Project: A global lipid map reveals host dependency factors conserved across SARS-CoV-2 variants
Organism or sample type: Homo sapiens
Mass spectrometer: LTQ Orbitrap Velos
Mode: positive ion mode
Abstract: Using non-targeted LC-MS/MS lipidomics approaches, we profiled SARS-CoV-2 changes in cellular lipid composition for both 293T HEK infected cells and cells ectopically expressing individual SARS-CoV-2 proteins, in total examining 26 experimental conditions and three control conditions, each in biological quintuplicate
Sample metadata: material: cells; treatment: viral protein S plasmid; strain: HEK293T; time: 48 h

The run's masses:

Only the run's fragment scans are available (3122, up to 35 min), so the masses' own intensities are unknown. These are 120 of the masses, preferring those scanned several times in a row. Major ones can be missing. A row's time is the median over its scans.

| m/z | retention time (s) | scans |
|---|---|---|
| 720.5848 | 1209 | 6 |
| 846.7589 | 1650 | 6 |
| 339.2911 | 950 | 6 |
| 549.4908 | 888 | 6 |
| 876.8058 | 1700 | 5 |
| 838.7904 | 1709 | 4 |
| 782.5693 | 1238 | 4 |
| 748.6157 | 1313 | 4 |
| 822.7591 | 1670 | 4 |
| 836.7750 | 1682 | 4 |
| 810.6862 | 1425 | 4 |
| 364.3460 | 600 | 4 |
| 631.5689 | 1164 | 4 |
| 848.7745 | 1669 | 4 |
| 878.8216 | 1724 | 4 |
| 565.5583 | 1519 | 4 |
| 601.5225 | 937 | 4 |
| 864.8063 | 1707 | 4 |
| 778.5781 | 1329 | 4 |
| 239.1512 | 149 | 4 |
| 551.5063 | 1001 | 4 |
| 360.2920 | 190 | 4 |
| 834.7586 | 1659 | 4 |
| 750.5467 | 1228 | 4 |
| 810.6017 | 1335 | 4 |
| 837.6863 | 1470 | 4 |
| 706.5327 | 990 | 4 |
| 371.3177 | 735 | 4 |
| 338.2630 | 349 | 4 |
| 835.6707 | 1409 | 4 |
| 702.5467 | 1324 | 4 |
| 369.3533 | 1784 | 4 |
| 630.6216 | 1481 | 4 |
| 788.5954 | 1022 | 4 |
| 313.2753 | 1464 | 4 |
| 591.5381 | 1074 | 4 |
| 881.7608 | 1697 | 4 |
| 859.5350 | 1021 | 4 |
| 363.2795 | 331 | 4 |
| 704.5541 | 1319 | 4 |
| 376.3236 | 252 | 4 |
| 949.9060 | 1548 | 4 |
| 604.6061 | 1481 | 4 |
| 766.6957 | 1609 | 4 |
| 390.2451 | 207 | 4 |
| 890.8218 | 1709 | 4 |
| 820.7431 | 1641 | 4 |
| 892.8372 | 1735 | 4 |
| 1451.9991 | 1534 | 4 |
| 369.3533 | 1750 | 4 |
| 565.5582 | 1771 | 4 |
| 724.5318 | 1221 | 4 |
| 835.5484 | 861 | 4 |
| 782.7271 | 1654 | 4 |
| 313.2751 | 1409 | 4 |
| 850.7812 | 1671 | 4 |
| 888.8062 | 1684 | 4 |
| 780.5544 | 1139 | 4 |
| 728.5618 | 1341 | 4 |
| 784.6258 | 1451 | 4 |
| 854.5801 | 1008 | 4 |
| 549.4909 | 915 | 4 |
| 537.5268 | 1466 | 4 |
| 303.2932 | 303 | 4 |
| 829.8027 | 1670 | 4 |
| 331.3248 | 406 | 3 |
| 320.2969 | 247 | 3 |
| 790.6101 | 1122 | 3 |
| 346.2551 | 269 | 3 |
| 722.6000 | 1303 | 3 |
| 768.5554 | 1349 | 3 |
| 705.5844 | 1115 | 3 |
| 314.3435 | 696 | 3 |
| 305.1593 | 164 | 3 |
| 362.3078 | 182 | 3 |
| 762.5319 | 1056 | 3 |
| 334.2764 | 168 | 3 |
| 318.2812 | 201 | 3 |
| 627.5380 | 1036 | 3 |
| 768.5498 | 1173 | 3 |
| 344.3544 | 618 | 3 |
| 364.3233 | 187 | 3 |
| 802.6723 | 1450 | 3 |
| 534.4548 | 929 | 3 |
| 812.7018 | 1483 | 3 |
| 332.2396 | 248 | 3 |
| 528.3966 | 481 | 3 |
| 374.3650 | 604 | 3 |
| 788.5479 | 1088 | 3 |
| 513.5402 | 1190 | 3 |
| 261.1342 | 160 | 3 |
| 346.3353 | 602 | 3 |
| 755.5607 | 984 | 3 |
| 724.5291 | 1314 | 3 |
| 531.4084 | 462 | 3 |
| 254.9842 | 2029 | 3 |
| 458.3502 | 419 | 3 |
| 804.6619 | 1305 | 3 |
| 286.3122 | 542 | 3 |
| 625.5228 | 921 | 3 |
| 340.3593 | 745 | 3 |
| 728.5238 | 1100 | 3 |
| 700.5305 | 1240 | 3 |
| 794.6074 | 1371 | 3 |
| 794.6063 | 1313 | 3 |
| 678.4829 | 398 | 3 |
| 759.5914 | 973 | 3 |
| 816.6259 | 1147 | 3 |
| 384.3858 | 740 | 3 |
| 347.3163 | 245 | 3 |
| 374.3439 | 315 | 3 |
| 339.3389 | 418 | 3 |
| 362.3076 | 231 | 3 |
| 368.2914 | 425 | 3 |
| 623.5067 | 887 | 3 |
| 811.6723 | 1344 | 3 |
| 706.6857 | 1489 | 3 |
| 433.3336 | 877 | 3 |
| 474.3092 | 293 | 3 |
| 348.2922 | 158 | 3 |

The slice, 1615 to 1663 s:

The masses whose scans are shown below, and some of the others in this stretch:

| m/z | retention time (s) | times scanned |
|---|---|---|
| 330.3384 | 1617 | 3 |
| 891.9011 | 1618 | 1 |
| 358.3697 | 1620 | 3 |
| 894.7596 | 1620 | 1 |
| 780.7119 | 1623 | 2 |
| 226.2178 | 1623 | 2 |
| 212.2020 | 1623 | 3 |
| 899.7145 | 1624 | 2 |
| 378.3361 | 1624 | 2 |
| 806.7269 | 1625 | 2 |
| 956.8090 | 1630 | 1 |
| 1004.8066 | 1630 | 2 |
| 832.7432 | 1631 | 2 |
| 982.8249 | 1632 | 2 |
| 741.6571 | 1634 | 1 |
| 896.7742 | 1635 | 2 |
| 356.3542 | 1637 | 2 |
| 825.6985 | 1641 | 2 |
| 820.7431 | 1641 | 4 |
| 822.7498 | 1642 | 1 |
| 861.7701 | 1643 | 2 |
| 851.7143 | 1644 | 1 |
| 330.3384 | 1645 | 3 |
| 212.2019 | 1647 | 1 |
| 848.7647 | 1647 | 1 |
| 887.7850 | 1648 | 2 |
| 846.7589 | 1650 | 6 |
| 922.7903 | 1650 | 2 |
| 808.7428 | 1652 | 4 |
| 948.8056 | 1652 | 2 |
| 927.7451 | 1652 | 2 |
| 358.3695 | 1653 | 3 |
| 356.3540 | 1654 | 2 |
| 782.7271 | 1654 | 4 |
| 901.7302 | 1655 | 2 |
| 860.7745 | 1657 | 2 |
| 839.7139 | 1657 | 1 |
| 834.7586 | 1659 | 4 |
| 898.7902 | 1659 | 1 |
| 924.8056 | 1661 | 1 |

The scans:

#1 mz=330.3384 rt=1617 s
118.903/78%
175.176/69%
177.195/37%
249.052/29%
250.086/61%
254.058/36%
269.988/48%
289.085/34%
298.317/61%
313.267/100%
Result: Best ion formula, uncertain: C20H44NO2+. Some main peaks are unassigned, so the spectrum may be mixed.

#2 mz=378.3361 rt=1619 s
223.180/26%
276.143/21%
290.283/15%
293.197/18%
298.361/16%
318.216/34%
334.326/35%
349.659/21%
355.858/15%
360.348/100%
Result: Ion formula C22H45NNaO2+; adduct and structure open. This ion alone may not settle the call. Some main peaks are unassigned, so the spectrum may be mixed.

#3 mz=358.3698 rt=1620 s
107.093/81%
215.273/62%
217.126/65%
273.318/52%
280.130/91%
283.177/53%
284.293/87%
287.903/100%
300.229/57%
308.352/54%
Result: Best ion formula, uncertain: C22H48NO2+.

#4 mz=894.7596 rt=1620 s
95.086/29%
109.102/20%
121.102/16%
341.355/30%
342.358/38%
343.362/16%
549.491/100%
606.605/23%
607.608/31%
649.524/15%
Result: triacylglycerol; TG 54:7; C57H96O6; [M+NH4]+.
Peak assignments: 649.524 C43H69O4+; 607.608 C40H79O3+; 549.491 C35H65O4+; 121.102 C9H13+; 109.102 C8H13+; 95.086 C7H11+

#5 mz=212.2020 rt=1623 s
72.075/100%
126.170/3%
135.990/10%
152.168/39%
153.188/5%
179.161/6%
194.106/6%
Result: Best ion formula, uncertain: C13H26NO+. Some main peaks are unassigned, so the spectrum may be mixed.

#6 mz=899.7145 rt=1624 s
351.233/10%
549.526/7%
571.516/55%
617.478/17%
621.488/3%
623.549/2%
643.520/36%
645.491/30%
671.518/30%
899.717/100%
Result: Elutes with scan 4, and the two masses fit one molecule, C57H96O6, as [M+NH4]+ there and [M+Na]+ here. So this ion is probably C57H96NaO6+.

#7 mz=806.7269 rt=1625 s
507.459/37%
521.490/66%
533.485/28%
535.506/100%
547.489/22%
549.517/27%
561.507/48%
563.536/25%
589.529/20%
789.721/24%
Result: Best ion formula, uncertain: C50H96NO6+.

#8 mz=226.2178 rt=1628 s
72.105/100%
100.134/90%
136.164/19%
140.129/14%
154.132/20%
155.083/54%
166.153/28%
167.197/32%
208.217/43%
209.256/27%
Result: Best ion formula, uncertain: C14H28NO+. This scan alone may not settle the call. Some main peaks are unassigned, so the spectrum may be mixed.

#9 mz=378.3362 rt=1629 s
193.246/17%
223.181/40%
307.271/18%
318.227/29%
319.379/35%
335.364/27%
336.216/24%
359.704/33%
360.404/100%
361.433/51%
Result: Ion formula C22H45NNaO2+; adduct and structure open. This ion alone may not settle the call. Some main peaks are unassigned, so the spectrum may be mixed.

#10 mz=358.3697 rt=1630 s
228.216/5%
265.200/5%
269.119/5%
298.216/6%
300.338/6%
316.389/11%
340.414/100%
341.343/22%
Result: Ion formula C22H48NO2+; adduct and structure open.

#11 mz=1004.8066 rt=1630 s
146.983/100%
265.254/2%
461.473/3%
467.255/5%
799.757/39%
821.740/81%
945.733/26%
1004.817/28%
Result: C58H112NNaO8P+; most likely C58H112NO8P as [M+Na]+. No structure assigned. Likely class: Glycerophospholipids.
Peak assignments: 1004.817 C58H112NNaO8P+ (precursor); 945.733 C55H103NaO8P+ loss of C3H9N; 467.255 C23H41NaO6P+; 146.983 C2H5NaO4P+

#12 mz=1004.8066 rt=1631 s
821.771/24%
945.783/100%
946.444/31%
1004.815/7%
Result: Ion formula C58H112NNaO8P+; adduct and structure open. This scan alone may not settle the call.

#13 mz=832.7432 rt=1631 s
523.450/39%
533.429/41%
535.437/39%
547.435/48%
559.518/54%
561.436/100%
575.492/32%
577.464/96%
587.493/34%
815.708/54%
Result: Best ion formula, uncertain: C52H98NO6+.

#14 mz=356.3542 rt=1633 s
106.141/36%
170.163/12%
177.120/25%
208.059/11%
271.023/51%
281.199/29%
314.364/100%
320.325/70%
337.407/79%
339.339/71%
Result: Best ion formula, uncertain: C22H46NO2+. Some main peaks are unassigned, so the spectrum may be mixed.

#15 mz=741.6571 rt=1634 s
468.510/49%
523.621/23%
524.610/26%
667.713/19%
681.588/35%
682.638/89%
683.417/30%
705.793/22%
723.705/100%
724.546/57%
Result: Best ion formula, uncertain: C44H89N2O4S+. This ion alone may not settle the call.

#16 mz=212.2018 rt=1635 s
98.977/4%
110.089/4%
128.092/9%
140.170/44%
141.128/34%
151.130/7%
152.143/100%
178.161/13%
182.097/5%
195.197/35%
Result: Best ion formula, uncertain: C13H26NO+.

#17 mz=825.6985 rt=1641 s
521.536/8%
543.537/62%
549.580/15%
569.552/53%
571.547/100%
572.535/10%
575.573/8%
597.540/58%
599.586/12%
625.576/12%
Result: C51H94NaO6+; most likely C51H94O6 as [M+Na]+. No structure assigned. Likely class: Glycerolipids. This scan alone may not settle the call.
Peak assignments: 569.552 C36H73O4+; 543.537 C34H71O4+

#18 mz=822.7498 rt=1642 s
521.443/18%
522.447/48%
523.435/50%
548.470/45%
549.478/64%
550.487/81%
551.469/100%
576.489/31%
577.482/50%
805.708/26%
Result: Best ion formula, uncertain: C51H98NO6+. What was isolated is the M+2 isotope of that ion.

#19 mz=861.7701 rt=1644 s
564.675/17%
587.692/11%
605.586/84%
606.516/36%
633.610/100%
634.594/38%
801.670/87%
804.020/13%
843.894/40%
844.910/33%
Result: Best ion formula, uncertain: C53H101N2O6+. This ion alone may not settle the call.

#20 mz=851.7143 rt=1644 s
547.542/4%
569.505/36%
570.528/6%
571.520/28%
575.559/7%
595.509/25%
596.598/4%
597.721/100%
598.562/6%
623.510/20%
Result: Ion formula C53H96NaO6+; adduct and structure open. This scan alone may not settle the call.

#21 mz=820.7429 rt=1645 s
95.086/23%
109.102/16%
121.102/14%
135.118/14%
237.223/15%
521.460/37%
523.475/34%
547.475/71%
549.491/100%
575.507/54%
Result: Appears at about the same time as scan 17, and the two masses fit one molecule, C51H94O6, as [M+Na]+ there and [M+NH4]+ here. Lipid: TG 48:2 (C51H94O6, [M+NH4]+).
Peak assignments: 575.507 C37H67O4+; 549.491 C35H65O4+; 547.475 C35H63O4+; 523.475 C33H63O4+; 521.460 C33H61O4+; 237.223 C16H29O+; 135.118 C10H15+; 121.102 C9H13+; 109.102 C8H13+; 95.086 C7H11+

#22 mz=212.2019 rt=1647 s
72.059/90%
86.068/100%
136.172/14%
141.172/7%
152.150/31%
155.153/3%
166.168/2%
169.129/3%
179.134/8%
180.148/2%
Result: Best ion formula, uncertain: C13H26NO+. This scan alone may not settle the call. Some main peaks are unassigned, so the spectrum may be mixed.

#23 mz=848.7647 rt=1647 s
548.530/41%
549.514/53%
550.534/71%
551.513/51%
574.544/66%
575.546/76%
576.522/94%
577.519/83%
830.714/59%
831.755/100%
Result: Best ion formula, uncertain: C53H100NO6+. What was isolated is the M+2 isotope of that ion.

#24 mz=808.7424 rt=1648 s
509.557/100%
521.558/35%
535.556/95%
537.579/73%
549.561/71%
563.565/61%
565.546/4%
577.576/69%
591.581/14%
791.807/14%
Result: Ion formula C50H98NO6+; adduct and structure open. This scan alone may not settle the call.

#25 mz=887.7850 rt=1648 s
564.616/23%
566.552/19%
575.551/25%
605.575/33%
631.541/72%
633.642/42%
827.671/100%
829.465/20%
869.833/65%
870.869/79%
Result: Best ion formula, uncertain: C55H103N2O6+. This ion alone may not settle the call.

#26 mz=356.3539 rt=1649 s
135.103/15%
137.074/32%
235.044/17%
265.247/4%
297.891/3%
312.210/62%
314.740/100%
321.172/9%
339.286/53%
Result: Best ion formula, uncertain: C22H46NO2+. Some main peaks are unassigned, so the spectrum may be mixed.

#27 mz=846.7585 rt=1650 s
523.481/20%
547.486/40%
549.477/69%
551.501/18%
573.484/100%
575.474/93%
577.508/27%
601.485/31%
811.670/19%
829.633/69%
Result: Ion formula C53H100NO6+; adduct and structure open.

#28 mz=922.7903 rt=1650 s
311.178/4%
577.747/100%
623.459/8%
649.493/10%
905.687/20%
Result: Best ion formula, uncertain: C59H104NO6+.

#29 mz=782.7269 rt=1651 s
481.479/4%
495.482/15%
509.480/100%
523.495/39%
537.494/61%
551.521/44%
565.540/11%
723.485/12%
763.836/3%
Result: Ion formula C48H96NO6+; adduct and structure open. This scan alone may not settle the call.

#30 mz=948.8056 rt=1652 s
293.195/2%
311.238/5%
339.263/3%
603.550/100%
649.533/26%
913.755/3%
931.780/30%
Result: Best ion formula, uncertain: C61H106NO6+. This scan alone may not settle the call.

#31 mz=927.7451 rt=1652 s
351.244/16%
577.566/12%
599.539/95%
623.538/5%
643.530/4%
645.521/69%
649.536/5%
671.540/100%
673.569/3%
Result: Best ion formula, uncertain: C59H100NaO6+.
Peak assignments: 671.540 C44H72NaO3+; 649.536 C45H70NaO+; 599.539 C38H72NaO3+

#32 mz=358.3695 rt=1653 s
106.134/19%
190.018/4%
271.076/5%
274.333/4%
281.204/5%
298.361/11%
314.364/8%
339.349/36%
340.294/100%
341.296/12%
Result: Best ion formula, uncertain: C22H48NO2+.

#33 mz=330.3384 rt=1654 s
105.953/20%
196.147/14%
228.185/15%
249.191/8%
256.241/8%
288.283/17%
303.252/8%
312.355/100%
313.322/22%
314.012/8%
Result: Best ion formula, uncertain: C20H44NO2+. Some main peaks are unassigned, so the spectrum may be mixed.

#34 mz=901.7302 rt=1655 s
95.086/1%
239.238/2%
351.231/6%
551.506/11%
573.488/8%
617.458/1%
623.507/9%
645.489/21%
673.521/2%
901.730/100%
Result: Best ion formula, uncertain: C57H98NaO6+.
Peak assignments: 901.730 C57H98NaO6+ (precursor); 673.521 C43H70NaO4+; 645.489 C41H66NaO4+; 617.458 C39H62NaO4+; 573.488 C35H66NaO4+; 551.506 C35H67O4+; 351.231 C22H32NaO2+; 239.238 C16H31O+; 95.086 C7H11+

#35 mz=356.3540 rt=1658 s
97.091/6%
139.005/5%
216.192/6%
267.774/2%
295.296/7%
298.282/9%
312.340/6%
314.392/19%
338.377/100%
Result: Ion formula C22H46NO2+; adduct and structure open. Some main peaks are unassigned, so the spectrum may be mixed.

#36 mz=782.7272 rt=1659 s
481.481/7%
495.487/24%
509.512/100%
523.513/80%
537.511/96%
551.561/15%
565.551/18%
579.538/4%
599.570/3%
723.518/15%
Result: Ion formula C48H96NO6+; adduct and structure open.

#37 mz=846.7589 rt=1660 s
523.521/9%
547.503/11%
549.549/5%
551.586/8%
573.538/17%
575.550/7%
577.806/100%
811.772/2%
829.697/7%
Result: Best ion formula, uncertain: C53H100NO6+. Some main peaks are unassigned, so the spectrum may be mixed.

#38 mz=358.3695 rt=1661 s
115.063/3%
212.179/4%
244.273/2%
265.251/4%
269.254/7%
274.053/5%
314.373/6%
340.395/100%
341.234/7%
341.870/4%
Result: Best ion formula, uncertain: C22H48NO2+.

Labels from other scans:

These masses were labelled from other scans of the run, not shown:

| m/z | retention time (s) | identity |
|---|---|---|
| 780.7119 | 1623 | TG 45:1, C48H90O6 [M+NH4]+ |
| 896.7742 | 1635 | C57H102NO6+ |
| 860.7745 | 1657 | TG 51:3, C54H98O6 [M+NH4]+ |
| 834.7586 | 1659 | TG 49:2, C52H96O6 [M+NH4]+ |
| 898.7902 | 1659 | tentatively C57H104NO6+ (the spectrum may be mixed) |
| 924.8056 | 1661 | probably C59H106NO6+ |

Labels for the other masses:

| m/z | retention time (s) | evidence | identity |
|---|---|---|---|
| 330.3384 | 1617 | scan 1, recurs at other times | tentatively C20H44NO2+ (the spectrum may be mixed) (perhaps background, or a peak's tail) |
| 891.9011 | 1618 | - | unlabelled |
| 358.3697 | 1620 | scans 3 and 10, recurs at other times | tentatively C22H48NO2+ (perhaps background, or a peak's tail) |
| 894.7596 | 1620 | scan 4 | TG 54:7, C57H96O6 [M+NH4]+ |
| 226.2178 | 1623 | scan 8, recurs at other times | tentatively C14H28NO+ (the spectrum may be mixed) (perhaps background, or a peak's tail) |
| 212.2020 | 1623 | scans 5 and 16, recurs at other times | tentatively C13H26NO+ (the spectrum may be mixed) (perhaps background, or a peak's tail) |
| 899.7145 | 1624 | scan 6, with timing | probably [M+Na]+ of the molecule that gives 894.7596 (TG 54:7) |
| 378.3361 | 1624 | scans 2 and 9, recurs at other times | probably C22H45NNaO2+ (the spectrum may be mixed) (perhaps background, or a peak's tail) |
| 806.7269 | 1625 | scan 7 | tentatively C50H96NO6+ |
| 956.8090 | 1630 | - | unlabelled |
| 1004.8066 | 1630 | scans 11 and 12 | probably C58H112NO8P [M+Na]+ |
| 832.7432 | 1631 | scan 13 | tentatively C52H98NO6+ |
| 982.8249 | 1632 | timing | probably [M+H]+ of the molecule that gives 1004.8066 (C58H112NO8P) |
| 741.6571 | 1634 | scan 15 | tentatively C44H89N2O4S+ |
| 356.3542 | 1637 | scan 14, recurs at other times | tentatively C22H46NO2+ (the spectrum may be mixed) (perhaps background, or a peak's tail) |
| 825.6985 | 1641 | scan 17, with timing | probably [M+Na]+ of the molecule that gives 820.7431 (TG 48:2) |
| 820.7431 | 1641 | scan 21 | TG 48:2, C51H94O6 [M+NH4]+ |
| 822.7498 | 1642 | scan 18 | perhaps an isotope peak of C51H98NO6+ |
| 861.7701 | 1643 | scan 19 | tentatively C53H101N2O6+ |
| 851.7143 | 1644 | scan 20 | probably C53H96NaO6+ |
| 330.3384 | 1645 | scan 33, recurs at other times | tentatively C20H44NO2+ (the spectrum may be mixed) (perhaps background, or a peak's tail) |
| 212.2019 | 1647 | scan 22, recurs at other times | tentatively C13H26NO+ (the spectrum may be mixed) (perhaps background, or a peak's tail) |
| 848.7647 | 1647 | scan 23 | perhaps an isotope peak of C53H100NO6+ |
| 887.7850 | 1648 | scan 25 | tentatively C55H103N2O6+ |
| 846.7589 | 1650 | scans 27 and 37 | probably C53H100NO6+ |
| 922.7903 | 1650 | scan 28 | tentatively C59H104NO6+ |
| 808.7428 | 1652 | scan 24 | probably C50H98NO6+ |
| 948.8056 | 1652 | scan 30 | tentatively C61H106NO6+ |
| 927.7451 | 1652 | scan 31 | tentatively C59H100NaO6+ |
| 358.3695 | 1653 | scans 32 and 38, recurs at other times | tentatively C22H48NO2+ (perhaps background, or a peak's tail) |
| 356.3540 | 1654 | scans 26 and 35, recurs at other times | tentatively C22H46NO2+ (the spectrum may be mixed) (perhaps background, or a peak's tail) |
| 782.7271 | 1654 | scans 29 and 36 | probably C48H96NO6+ |
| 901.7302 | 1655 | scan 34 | tentatively C57H98NaO6+ |
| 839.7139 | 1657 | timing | probably [M+Na]+ of the molecule that gives 834.7586 (TG 49:2) |

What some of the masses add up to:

- At 1620 s, 2 masses probably come from one molecule, TG 54:7 (C57H96O6): 894.7596 [M+NH4]+ and 899.7145 [M+Na]+.
- At 1630 s, 2 masses probably come from one molecule, C58H112NO8P: 1004.8066 [M+Na]+ and 982.8249 [M+H]+.
- At 1641 s, 2 masses probably come from one molecule, TG 48:2 (C51H94O6): 820.7431 [M+NH4]+ and 825.6985 [M+Na]+.
- At 1659 s, 2 masses probably come from one molecule, TG 49:2 (C52H96O6): 834.7586 [M+NH4]+ and 839.7139 [M+Na]+.